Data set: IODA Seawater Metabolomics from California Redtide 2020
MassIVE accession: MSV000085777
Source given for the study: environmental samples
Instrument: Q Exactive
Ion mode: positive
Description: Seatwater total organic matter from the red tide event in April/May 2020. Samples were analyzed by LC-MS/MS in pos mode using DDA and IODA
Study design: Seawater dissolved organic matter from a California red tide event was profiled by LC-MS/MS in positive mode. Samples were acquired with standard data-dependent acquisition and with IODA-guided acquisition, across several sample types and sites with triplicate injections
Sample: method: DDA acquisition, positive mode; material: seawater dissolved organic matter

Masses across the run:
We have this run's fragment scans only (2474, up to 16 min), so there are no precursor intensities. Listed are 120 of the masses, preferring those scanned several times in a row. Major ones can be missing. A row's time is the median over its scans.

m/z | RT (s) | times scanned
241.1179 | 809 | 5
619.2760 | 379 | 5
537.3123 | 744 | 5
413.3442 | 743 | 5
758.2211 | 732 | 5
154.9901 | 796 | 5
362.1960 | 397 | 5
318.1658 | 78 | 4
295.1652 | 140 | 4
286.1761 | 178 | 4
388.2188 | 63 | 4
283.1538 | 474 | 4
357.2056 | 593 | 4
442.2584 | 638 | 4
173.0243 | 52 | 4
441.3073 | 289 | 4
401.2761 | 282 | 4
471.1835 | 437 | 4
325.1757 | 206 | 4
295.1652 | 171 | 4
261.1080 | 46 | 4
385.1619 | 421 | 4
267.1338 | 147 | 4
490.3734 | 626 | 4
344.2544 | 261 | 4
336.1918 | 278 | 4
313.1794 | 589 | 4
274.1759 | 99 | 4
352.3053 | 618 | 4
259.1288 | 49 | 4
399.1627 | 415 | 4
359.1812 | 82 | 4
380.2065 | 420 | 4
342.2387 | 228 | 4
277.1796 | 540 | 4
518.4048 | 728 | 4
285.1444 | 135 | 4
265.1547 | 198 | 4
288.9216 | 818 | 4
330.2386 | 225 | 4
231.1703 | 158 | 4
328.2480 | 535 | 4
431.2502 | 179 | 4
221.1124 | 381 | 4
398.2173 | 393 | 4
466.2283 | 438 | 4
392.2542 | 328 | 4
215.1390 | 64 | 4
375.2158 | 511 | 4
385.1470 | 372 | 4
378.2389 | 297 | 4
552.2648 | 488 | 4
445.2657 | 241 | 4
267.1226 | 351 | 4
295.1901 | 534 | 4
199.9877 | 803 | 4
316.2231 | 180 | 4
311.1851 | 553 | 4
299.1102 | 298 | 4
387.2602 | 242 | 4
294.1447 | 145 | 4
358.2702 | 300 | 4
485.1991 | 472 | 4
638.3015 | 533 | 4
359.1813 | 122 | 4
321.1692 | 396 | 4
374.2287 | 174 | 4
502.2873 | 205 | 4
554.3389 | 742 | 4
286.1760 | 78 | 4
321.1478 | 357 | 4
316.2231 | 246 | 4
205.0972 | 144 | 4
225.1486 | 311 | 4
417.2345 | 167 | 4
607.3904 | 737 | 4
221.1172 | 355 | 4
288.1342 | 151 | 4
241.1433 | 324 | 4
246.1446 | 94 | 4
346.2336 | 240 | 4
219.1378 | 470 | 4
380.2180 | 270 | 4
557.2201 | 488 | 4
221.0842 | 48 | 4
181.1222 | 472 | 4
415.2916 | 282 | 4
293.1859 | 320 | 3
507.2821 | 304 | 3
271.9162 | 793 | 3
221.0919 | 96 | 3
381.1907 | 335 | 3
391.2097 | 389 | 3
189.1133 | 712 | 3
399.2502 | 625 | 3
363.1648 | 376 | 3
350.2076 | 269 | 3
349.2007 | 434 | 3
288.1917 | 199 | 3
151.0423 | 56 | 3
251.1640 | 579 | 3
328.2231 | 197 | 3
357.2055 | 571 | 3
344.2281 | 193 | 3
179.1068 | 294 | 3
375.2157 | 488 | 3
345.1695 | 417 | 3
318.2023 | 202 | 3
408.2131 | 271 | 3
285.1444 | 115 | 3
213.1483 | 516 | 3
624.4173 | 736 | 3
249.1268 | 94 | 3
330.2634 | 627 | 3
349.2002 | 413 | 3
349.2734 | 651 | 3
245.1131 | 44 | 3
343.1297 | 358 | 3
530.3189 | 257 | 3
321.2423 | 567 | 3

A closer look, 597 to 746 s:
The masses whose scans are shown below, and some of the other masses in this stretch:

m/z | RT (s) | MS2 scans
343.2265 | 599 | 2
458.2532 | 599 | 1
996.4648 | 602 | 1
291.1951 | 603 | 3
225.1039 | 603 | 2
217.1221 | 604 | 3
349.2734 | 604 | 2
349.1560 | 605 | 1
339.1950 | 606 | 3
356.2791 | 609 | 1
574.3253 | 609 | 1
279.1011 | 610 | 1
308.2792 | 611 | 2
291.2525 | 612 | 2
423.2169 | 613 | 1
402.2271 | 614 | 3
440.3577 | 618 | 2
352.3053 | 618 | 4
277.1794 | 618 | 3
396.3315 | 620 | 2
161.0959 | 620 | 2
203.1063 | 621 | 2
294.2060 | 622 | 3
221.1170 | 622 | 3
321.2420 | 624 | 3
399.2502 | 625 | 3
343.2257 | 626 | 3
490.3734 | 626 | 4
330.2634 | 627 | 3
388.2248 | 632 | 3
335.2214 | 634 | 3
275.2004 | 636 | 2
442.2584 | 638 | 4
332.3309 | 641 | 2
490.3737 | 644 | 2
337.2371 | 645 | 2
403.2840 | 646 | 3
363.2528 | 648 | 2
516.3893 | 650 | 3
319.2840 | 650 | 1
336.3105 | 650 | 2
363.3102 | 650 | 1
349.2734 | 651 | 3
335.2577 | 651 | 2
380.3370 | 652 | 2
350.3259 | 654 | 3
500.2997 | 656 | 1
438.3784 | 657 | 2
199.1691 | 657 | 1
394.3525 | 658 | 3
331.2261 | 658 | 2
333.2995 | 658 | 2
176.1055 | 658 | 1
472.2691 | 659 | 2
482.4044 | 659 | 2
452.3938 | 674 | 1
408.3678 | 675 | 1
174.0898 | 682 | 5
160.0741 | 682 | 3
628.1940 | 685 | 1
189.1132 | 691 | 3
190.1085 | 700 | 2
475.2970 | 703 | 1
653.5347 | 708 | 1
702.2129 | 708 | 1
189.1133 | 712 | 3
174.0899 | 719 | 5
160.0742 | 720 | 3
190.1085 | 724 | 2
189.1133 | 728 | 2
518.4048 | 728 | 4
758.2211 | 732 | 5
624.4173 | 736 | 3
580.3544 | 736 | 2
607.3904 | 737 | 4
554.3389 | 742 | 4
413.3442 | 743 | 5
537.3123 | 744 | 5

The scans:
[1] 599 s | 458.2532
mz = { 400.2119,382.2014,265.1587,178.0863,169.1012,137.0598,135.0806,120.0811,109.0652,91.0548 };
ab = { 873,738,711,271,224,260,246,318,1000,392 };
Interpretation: Best ion formula, uncertain: C26H36NO6+. Confidence 0.82.
Peak assignments: 400.2119 = C23H30NO5+ (C3H6O lost); 382.2014 = C23H28NO4+ (C3H8O2 lost); 265.1587 = C19H21O+; 178.0863 = C10H12NO2+; 169.1012 = C13H13+; 137.0598 = C8H9O2+; 135.0806 = C9H11O+; 120.0811 = C8H10N+; 109.0652 = C7H9O+; 91.0548 = C7H7+

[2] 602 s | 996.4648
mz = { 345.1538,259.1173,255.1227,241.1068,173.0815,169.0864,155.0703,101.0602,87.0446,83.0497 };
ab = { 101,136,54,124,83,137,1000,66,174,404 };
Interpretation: By mass alone: 173.0815 C8H13O4+, 169.0864 C9H13O3+, 155.0703 C8H11O3+, 101.0602 C5H9O2+, 87.0446 C4H7O2+, 83.0497 C5H7O+.

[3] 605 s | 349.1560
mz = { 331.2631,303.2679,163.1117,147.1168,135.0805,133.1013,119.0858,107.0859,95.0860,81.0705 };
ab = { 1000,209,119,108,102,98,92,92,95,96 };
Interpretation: By mass alone: 163.1117 C11H15O+, 147.1168 C11H15+, 135.0805 C9H11O+, 133.1013 C10H13+, 119.0858 C9H11+, 107.0859 C8H11+, 95.0860 C7H11+, 81.0705 C6H9+.

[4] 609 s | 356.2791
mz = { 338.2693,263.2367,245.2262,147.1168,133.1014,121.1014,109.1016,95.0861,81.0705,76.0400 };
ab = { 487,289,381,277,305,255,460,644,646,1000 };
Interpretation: Likely the lipid FA 18:1;O amide of glycine (C20H37NO4, [M+H]+). Confidence 0.82.
Peak assignments: 338.2693 = C20H36NO3+ (H2O lost); 263.2367 = C18H31O+ (C2H7NO3 lost); 245.2262 = C18H29+; 147.1168 = C11H15+; 133.1014 = C10H13+; 121.1014 = C9H13+; 109.1016 = C8H13+; 95.0861 = C7H11+; 81.0705 = C6H9+; 76.0400 = C2H6NO2+

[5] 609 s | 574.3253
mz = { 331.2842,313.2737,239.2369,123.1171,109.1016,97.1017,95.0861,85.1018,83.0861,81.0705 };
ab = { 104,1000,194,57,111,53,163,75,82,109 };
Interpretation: Tentatively the lipid SQMG 16:0 (C25H48O11S, [M+NH4]+). Confidence 0.59.
Peak assignments: 331.2842 = C19H39O4+; 313.2737 = C19H37O3+; 239.2369 = C16H31O+; 123.1171 = C9H15+; 109.1016 = C8H13+; 97.1017 = C7H13+; 95.0861 = C7H11+; 85.1018 = C6H13+; 83.0861 = C6H11+; 81.0705 = C6H9+

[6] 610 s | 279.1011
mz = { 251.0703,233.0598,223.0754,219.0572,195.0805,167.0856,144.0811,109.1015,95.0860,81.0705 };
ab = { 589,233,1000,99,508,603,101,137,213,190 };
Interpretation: Ion C18H15O3+, likely [M+H]+ of C18H14O3; structure open. Confidence 0.81.
Peak assignments: 251.0703 = C16H11O3+ (C2H4 lost); 233.0598 = C16H9O2+ (C2H6O lost); 223.0754 = C15H11O2+ (C3H4O lost); 195.0805 = C14H11O+ (C4H4O2 lost); 167.0856 = C13H11+; 81.0705 = C6H9+
Ranked candidates: 2-ethoxy-3-phenylnaphthalene-1,4-dione, CCOC1=C(c2ccccc2)C(=O)c2ccccc2C1=O as [M+H]+ 49%; 2-ethoxy-6-phenylnaphthalene-1,4-dione, CCOC1=CC(=O)c2cc(-c3ccccc3)ccc2C1=O as [M+H]+ 7%; ethyl 2-[3-(2-hydroxyphenyl)prop-2-enoyl]benzoate, CCOC(=O)c1ccccc1C(=O)C=Cc1ccccc1O as [M+H-H2O]+ 4%; CCOC1=C(c2ccccc2)C(=O)C(=O)c2ccccc21 as [M+H]+ (in silico) 3%; none of these 37%

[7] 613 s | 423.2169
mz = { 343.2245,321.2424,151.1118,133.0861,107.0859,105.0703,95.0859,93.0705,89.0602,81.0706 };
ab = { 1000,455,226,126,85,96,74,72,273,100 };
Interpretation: By mass alone: 151.1118 C10H15O+, 133.0861 C6H13O3+, 107.0859 C8H11+, 105.0703 C8H9+, 95.0859 C7H11+, 93.0705 C7H9+, 89.0602 C4H9O2+, 81.0706 C6H9+. Commonly read as 89.0602 (polyethylene glycol unit), though other structures fit. Tentative formulas, best first: C21H36NaO5S+ 0.14.

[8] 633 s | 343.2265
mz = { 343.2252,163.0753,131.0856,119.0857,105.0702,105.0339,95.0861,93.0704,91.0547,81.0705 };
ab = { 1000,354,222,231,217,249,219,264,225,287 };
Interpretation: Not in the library, but it fragments like Canrenoic acid (CC12CCC(=O)C=C1C=CC1C2CCC2(C)C1CCC2(O)CCC(=O)O) offset by -15.9949 = -O. So [M+H]+ of C22H30O3. The formula is firmer than the structure.
Peak assignments: 343.2252 = precursor; 131.0856 = C10H11+; 119.0857 = C9H11+; 105.0702 = C8H9+; 95.0861 = C7H11+; 93.0704 = C7H9+; 91.0547 = C7H7+; 81.0705 = C6H9+

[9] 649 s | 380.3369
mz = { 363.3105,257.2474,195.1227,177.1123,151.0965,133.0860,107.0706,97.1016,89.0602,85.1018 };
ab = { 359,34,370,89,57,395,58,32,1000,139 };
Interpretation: Likely 3,6,9,12-Tetraoxatetracosan-1-ol, CCCCCCCCCCCCOCCOCCOCCOCCO or a close isomer (C20H42O5, [M+NH4]+). Confidence 0.83. Class: Organooxygen compounds.
Peak assignments: 363.3105 = C20H43O5+ (NH3 lost); 195.1227 = C8H19O5+; 151.0965 = C6H15O4+; 107.0706 = C4H11O3+; 85.1018 = C6H13+

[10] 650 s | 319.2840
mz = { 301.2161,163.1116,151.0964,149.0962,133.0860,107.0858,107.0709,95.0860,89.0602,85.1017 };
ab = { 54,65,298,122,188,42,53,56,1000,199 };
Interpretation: Likely Triethylene Glycol Monododecyl Ether, CCCCCCCCCCCCOCCOCCOCCO or a close isomer (C18H38O4, [M+H]+). Confidence 0.77. Class: Organooxygen compounds.
Peak assignments: 151.0964 = C6H15O4+; 107.0858 = C8H11+; 107.0709 = C4H11O3+; 95.0860 = C7H11+; 85.1017 = C6H13+

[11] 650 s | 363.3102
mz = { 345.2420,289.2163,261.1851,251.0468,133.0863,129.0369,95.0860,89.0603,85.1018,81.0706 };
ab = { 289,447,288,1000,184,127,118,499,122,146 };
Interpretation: Appears at about the same time as scan 9, and together they fit one molecule, C20H42O5, as [M+NH4]+ there and [M+H]+ here. So this ion is probably C20H43O5+.

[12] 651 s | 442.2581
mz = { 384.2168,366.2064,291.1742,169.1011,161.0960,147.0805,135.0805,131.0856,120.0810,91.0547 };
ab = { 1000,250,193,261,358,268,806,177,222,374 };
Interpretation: Best ion formula, uncertain: C26H36NO5+. Confidence 0.82.
Peak assignments: 384.2168 = C23H30NO4+ (C3H6O lost); 366.2064 = C23H28NO3+ (C3H8O2 lost); 291.1742 = C21H23O+; 169.1011 = C13H13+; 161.0960 = C11H13O+; 147.0805 = C10H11O+; 135.0805 = C9H11O+; 131.0856 = C10H11+; 120.0810 = C8H10N+; 91.0547 = C7H7+

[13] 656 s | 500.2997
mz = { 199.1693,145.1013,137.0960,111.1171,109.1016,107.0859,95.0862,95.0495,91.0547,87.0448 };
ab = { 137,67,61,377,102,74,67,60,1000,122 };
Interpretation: Ion C29H42NO6+, likely [M+NH4]+ of C29H38O6; structure open. Confidence 0.88.
Peak assignments: 199.1693 = C12H23O2+; 145.1013 = C11H13+; 137.0960 = C9H13O+; 111.1171 = C8H15+; 109.1016 = C8H13+; 107.0859 = C8H11+; 95.0862 = C7H11+; 95.0495 = C6H7O+; 91.0547 = C7H7+; 87.0448 = C4H7O2+

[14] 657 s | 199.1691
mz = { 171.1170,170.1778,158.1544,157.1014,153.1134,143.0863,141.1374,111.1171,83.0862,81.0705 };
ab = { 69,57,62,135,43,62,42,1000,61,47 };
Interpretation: Ion C12H23O2+, likely [M+H]+ of C12H22O2; structure open. A better scan would help confirm this. Confidence 0.84.
Peak assignments: 111.1171 = C8H15+ (C4H8O2 lost); 83.0862 = C6H11+; 81.0705 = C6H9+

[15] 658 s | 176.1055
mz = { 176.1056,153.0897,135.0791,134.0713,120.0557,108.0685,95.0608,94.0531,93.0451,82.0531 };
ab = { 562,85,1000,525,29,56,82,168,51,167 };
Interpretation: By mass alone: 134.0713 C7H8N3+.

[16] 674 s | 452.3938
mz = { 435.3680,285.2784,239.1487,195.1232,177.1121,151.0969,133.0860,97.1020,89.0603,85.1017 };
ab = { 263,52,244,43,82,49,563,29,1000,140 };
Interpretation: Likely CCCCCCCCCCCCCCOCCOCCOCCOCCOCCO or a close isomer (C24H50O6, [M+NH4]+). Confidence 0.73. Class: Organooxygen compounds.
Peak assignments: 435.3680 = C24H51O6+ (NH3 lost); 239.1487 = C10H23O6+; 195.1232 = C8H19O5+; 151.0969 = C6H15O4+; 85.1017 = C6H13+

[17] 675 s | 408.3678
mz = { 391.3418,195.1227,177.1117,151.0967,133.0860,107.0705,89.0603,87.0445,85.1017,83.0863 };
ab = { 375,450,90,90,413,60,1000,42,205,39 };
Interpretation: [M+NH4]+ of C22H46O5; a weak lead is 2-[2-[2-(2-tetradecoxyethoxy)ethoxy]ethoxy]ethanol, CCCCCCCCCCCCCCOCCOCCOCCOCCO or something close to it. Confidence 0.69. Class: Organooxygen compounds.
Peak assignments: 391.3418 = C22H47O5+ (NH3 lost); 195.1227 = C8H19O5+; 151.0967 = C6H15O4+; 107.0705 = C4H11O3+; 87.0445 = C4H7O2+; 85.1017 = C6H13+

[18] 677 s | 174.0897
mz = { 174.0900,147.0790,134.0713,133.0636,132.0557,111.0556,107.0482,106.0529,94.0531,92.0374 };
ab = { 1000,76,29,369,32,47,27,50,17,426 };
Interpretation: Losses from the precursor: HCN to 147.0790. By mass alone: 134.0713 C7H8N3+, 132.0557 C7H6N3+.

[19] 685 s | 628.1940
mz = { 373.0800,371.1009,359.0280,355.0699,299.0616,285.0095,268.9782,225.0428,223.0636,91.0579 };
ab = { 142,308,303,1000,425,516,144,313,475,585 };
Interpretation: Likely siloxane background ion. Confidence 0.95.

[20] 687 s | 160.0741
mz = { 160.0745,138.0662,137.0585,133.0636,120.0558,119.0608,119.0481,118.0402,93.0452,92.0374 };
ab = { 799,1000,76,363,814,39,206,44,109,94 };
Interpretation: Losses from the precursor: HCN to 133.0636. By mass alone: 120.0558 C6H6N3+, 93.0452 C5H5N2+.

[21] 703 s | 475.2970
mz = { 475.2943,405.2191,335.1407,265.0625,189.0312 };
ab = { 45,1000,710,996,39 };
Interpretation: Best ion formula, uncertain: C28H44O4P+. Confidence 0.85. Class: Organic phosphoric acids and derivatives.
Peak assignments: 475.2943 = precursor; 405.2191 = C23H34O4P+ (C5H10 lost); 335.1407 = C18H24O4P+; 265.0625 = C13H14O4P+

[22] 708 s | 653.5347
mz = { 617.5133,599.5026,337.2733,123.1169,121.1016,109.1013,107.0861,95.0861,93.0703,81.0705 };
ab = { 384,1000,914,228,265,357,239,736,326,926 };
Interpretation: Best ion formula, uncertain: C39H73O7+.
Peak assignments: 617.5133 = C39H69O5+ (2 H2O lost); 599.5026 = C39H67O4+ (3 H2O lost); 337.2733 = C21H37O3+; 123.1169 = C9H15+; 121.1016 = C9H13+; 109.1013 = C8H13+; 107.0861 = C8H11+; 95.0861 = C7H11+; 93.0703 = C7H9+; 81.0705 = C6H9+

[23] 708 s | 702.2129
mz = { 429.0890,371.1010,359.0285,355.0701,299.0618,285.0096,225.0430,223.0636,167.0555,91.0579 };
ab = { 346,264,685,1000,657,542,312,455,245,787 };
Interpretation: Likely siloxane background ion. Confidence 0.95.

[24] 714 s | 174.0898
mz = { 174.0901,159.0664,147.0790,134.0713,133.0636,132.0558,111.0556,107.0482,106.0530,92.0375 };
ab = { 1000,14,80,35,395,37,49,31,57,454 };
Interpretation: Losses from the precursor: HCN to 147.0790. By mass alone: 134.0713 C7H8N3+, 132.0558 C7H6N3+.

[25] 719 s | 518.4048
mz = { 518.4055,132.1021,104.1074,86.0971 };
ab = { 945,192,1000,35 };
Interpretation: [M+H]+ of C28H55NO7; a weak lead is LDGCC 18:0, CCCCCCCCCCCCCCCCCC(=O)OCC(O)COC(OCC[N+](C)(C)C)C(=O)[O-] or something close to it. Confidence 0.61.
Peak assignments: 518.4055 = precursor; 132.1021 = C6H14NO2+; 104.1074 = C5H14NO+

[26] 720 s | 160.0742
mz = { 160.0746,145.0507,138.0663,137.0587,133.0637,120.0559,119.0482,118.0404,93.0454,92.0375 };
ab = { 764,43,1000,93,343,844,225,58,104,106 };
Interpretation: Losses from the precursor: HCN to 133.0637. By mass alone: 120.0559 C6H6N3+, 118.0404 C6H4N3+, 93.0454 C5H5N2+.

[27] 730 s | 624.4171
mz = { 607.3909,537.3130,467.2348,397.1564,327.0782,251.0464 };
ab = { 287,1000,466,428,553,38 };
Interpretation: Ion C38H59NO4P+, likely [M+NH4]+ of C38H55O4P; structure open. Confidence 0.78.
Peak assignments: 607.3909 = C38H56O4P+ (NH3 lost); 537.3130 = C33H46O4P+ (C5H13N lost); 467.2348 = C28H36O4P+; 397.1564 = C23H26O4P+; 327.0782 = C18H16O4P+
Ranked candidates for C38H55O4P [M+NH4]+: CCC(C)(C)c1ccc(OP(=O)(Oc2ccccc2)Oc2ccc(C(C)(C)CC)cc2C(C)(C)CC)c(C(C)(C)CC)c1 (in silico) 12%; CCC(C)(C)c1ccc(OP(=O)(Oc2ccc(C(C)(C)CC)cc2)Oc2ccc(C(C)(C)CC)cc2C(C)(C)CC)cc1 (in silico) 3%; none of these 85%

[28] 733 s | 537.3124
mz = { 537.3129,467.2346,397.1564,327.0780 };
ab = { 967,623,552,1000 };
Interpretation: Ion C33H46O4P+, likely [M+H]+ of C33H45O4P; structure open. Confidence 0.79. Class: Organic phosphoric acids and derivatives.
Peak assignments: 537.3129 = precursor; 467.2346 = C28H36O4P+ (C5H10 lost); 397.1564 = C23H26O4P+; 327.0780 = C18H16O4P+
Ranked candidates for C33H45O4P [M+H]+: tris[4-(2-methylbutan-2-yl)phenyl] phosphate, CCC(C)(C)c1ccc(OP(=O)(Oc2ccc(C(C)(C)CC)cc2)Oc2ccc(C(C)(C)CC)cc2)cc1 49%; tris[2-(2-methylbutan-2-yl)phenyl] phosphate, CCC(C)(C)c1ccccc1OP(=O)(Oc1ccccc1C(C)(C)CC)Oc1ccccc1C(C)(C)CC 3%; tris(4-pentan-3-ylphenyl) phosphate, CCC(CC)c1ccc(OP(=O)(Oc2ccc(C(CC)CC)cc2)Oc2ccc(C(CC)CC)cc2)cc1 3%; none of these 45%

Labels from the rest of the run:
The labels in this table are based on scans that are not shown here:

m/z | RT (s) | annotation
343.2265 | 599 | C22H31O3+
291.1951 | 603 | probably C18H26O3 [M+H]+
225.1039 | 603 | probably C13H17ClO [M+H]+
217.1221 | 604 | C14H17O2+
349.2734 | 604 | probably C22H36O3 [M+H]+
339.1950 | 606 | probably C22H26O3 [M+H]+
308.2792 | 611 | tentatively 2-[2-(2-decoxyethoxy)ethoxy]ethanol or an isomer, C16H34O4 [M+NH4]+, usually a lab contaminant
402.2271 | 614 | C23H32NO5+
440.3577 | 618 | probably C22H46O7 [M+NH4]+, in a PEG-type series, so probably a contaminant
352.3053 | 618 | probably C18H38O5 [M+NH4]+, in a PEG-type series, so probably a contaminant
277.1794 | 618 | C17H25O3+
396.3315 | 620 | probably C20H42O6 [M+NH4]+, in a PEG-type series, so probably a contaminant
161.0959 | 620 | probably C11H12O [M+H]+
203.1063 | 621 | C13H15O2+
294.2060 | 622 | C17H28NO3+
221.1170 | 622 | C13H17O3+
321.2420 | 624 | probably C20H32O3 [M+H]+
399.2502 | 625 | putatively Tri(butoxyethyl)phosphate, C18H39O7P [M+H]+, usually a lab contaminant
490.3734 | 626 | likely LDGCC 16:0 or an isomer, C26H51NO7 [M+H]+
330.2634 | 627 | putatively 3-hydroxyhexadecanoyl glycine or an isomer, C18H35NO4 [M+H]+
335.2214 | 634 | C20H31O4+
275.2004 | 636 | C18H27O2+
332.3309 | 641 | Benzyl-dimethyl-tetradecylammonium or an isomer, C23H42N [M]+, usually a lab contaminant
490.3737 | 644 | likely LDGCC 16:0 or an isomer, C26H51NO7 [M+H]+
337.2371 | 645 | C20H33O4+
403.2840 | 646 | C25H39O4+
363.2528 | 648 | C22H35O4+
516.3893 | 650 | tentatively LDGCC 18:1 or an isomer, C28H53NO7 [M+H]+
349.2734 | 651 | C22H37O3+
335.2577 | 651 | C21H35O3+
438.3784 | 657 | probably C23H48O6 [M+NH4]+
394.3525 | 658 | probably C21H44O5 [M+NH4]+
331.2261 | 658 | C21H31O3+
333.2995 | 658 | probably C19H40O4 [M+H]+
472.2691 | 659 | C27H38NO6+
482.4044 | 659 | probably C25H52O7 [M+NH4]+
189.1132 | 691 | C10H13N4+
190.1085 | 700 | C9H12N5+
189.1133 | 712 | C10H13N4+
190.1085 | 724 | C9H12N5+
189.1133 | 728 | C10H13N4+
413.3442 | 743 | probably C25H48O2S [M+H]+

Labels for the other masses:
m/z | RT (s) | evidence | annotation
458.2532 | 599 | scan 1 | tentatively C26H36NO6+
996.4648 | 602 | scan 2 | no label
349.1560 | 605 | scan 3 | no label
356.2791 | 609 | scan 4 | likely FA 18:1;O amide of glycine, C20H37NO4 [M+H]+
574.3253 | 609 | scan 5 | tentatively SQMG 16:0, C25H48O11S [M+NH4]+
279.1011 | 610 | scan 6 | probably C18H14O3 [M+H]+
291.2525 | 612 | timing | probably [M+H]+ of the molecule that gives 308.2792 (tentatively 2-[2-(2-decoxyethoxy)ethoxy]ethanol or an isomer), usually a lab contaminant
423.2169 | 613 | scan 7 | no label
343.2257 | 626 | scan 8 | probably C22H30O3 [M+H]+
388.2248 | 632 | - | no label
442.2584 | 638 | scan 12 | tentatively C26H36NO5+
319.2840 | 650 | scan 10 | likely Triethylene Glycol Monododecyl Ether or an isomer, C18H38O4 [M+H]+, usually a lab contaminant
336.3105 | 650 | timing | probably [M+NH4]+ of the molecule that gives 319.2840 (likely Triethylene Glycol Monododecyl Ether or an isomer), usually a lab contaminant
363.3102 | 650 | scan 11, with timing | probably [M+H]+ of the molecule that gives 380.3370 (likely 3,6,9,12-Tetraoxatetracosan-1-ol or an isomer), usually a lab contaminant
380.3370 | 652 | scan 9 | likely 3,6,9,12-Tetraoxatetracosan-1-ol or an isomer, C20H42O5 [M+NH4]+, usually a lab contaminant
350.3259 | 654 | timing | probably [M+NH4]+ of the molecule that gives 333.2995 (C19H40O4)
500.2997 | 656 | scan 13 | probably C29H38O6 [M+NH4]+
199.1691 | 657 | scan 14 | probably C12H22O2 [M+H]+
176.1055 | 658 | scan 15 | no label
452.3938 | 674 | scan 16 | likely CCCCCCCCCCCCCCOCCOCCOCCOCCOCCO or an isomer, C24H50O6 [M+NH4]+, usually a lab contaminant
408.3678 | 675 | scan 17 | tentatively 2-[2-[2-(2-tetradecoxyethoxy)ethoxy]ethoxy]ethanol or an isomer, C22H46O5 [M+NH4]+, usually a lab contaminant
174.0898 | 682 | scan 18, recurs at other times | no label (perhaps background, or a peak's tail)
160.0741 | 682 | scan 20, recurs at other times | no label (perhaps background, or a peak's tail)
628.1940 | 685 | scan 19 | probably a siloxane background ion
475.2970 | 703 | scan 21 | tentatively C28H44O4P+
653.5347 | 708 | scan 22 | tentatively C39H73O7+
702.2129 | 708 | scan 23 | probably a siloxane background ion
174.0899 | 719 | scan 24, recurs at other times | no label (perhaps background, or a peak's tail)
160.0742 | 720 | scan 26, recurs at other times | no label (perhaps background, or a peak's tail)
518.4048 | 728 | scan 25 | tentatively LDGCC 18:0 or an isomer, C28H55NO7 [M+H]+
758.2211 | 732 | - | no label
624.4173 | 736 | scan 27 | probably C38H55O4P [M+NH4]+
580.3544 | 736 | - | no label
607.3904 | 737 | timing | probably [M+H]+ of the molecule that gives 624.4173 (C38H55O4P)
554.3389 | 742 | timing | probably [M+NH4]+ of the molecule that gives 537.3123 (C33H45O4P)
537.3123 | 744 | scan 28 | probably C33H45O4P [M+H]+

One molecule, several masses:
- At 611 s, 2 masses probably come from one molecule, tentatively 2-[2-(2-decoxyethoxy)ethoxy]ethanol or an isomer (C16H34O4), usually a lab contaminant: 308.2792 [M+NH4]+ and 291.2525 [M+H]+.
- At 650 s, 2 masses probably come from one molecule, likely Triethylene Glycol Monododecyl Ether or an isomer (C18H38O4), usually a lab contaminant: 319.2840 [M+H]+ and 336.3105 [M+NH4]+.
- At 652 s, 2 masses probably come from one molecule, likely 3,6,9,12-Tetraoxatetracosan-1-ol or an isomer (C20H42O5), usually a lab contaminant: 380.3370 [M+NH4]+ and 363.3102 [M+H]+.
- At 658 s, 2 masses probably come from one molecule, C19H40O4: 333.2995 [M+H]+ and 350.3259 [M+NH4]+.
- At 736 s, 2 masses probably come from one molecule, C38H55O4P: 624.4173 [M+NH4]+ and 607.3904 [M+H]+.
- At 744 s, 2 masses probably come from one molecule, C33H45O4P: 537.3123 [M+H]+ and 554.3389 [M+NH4]+.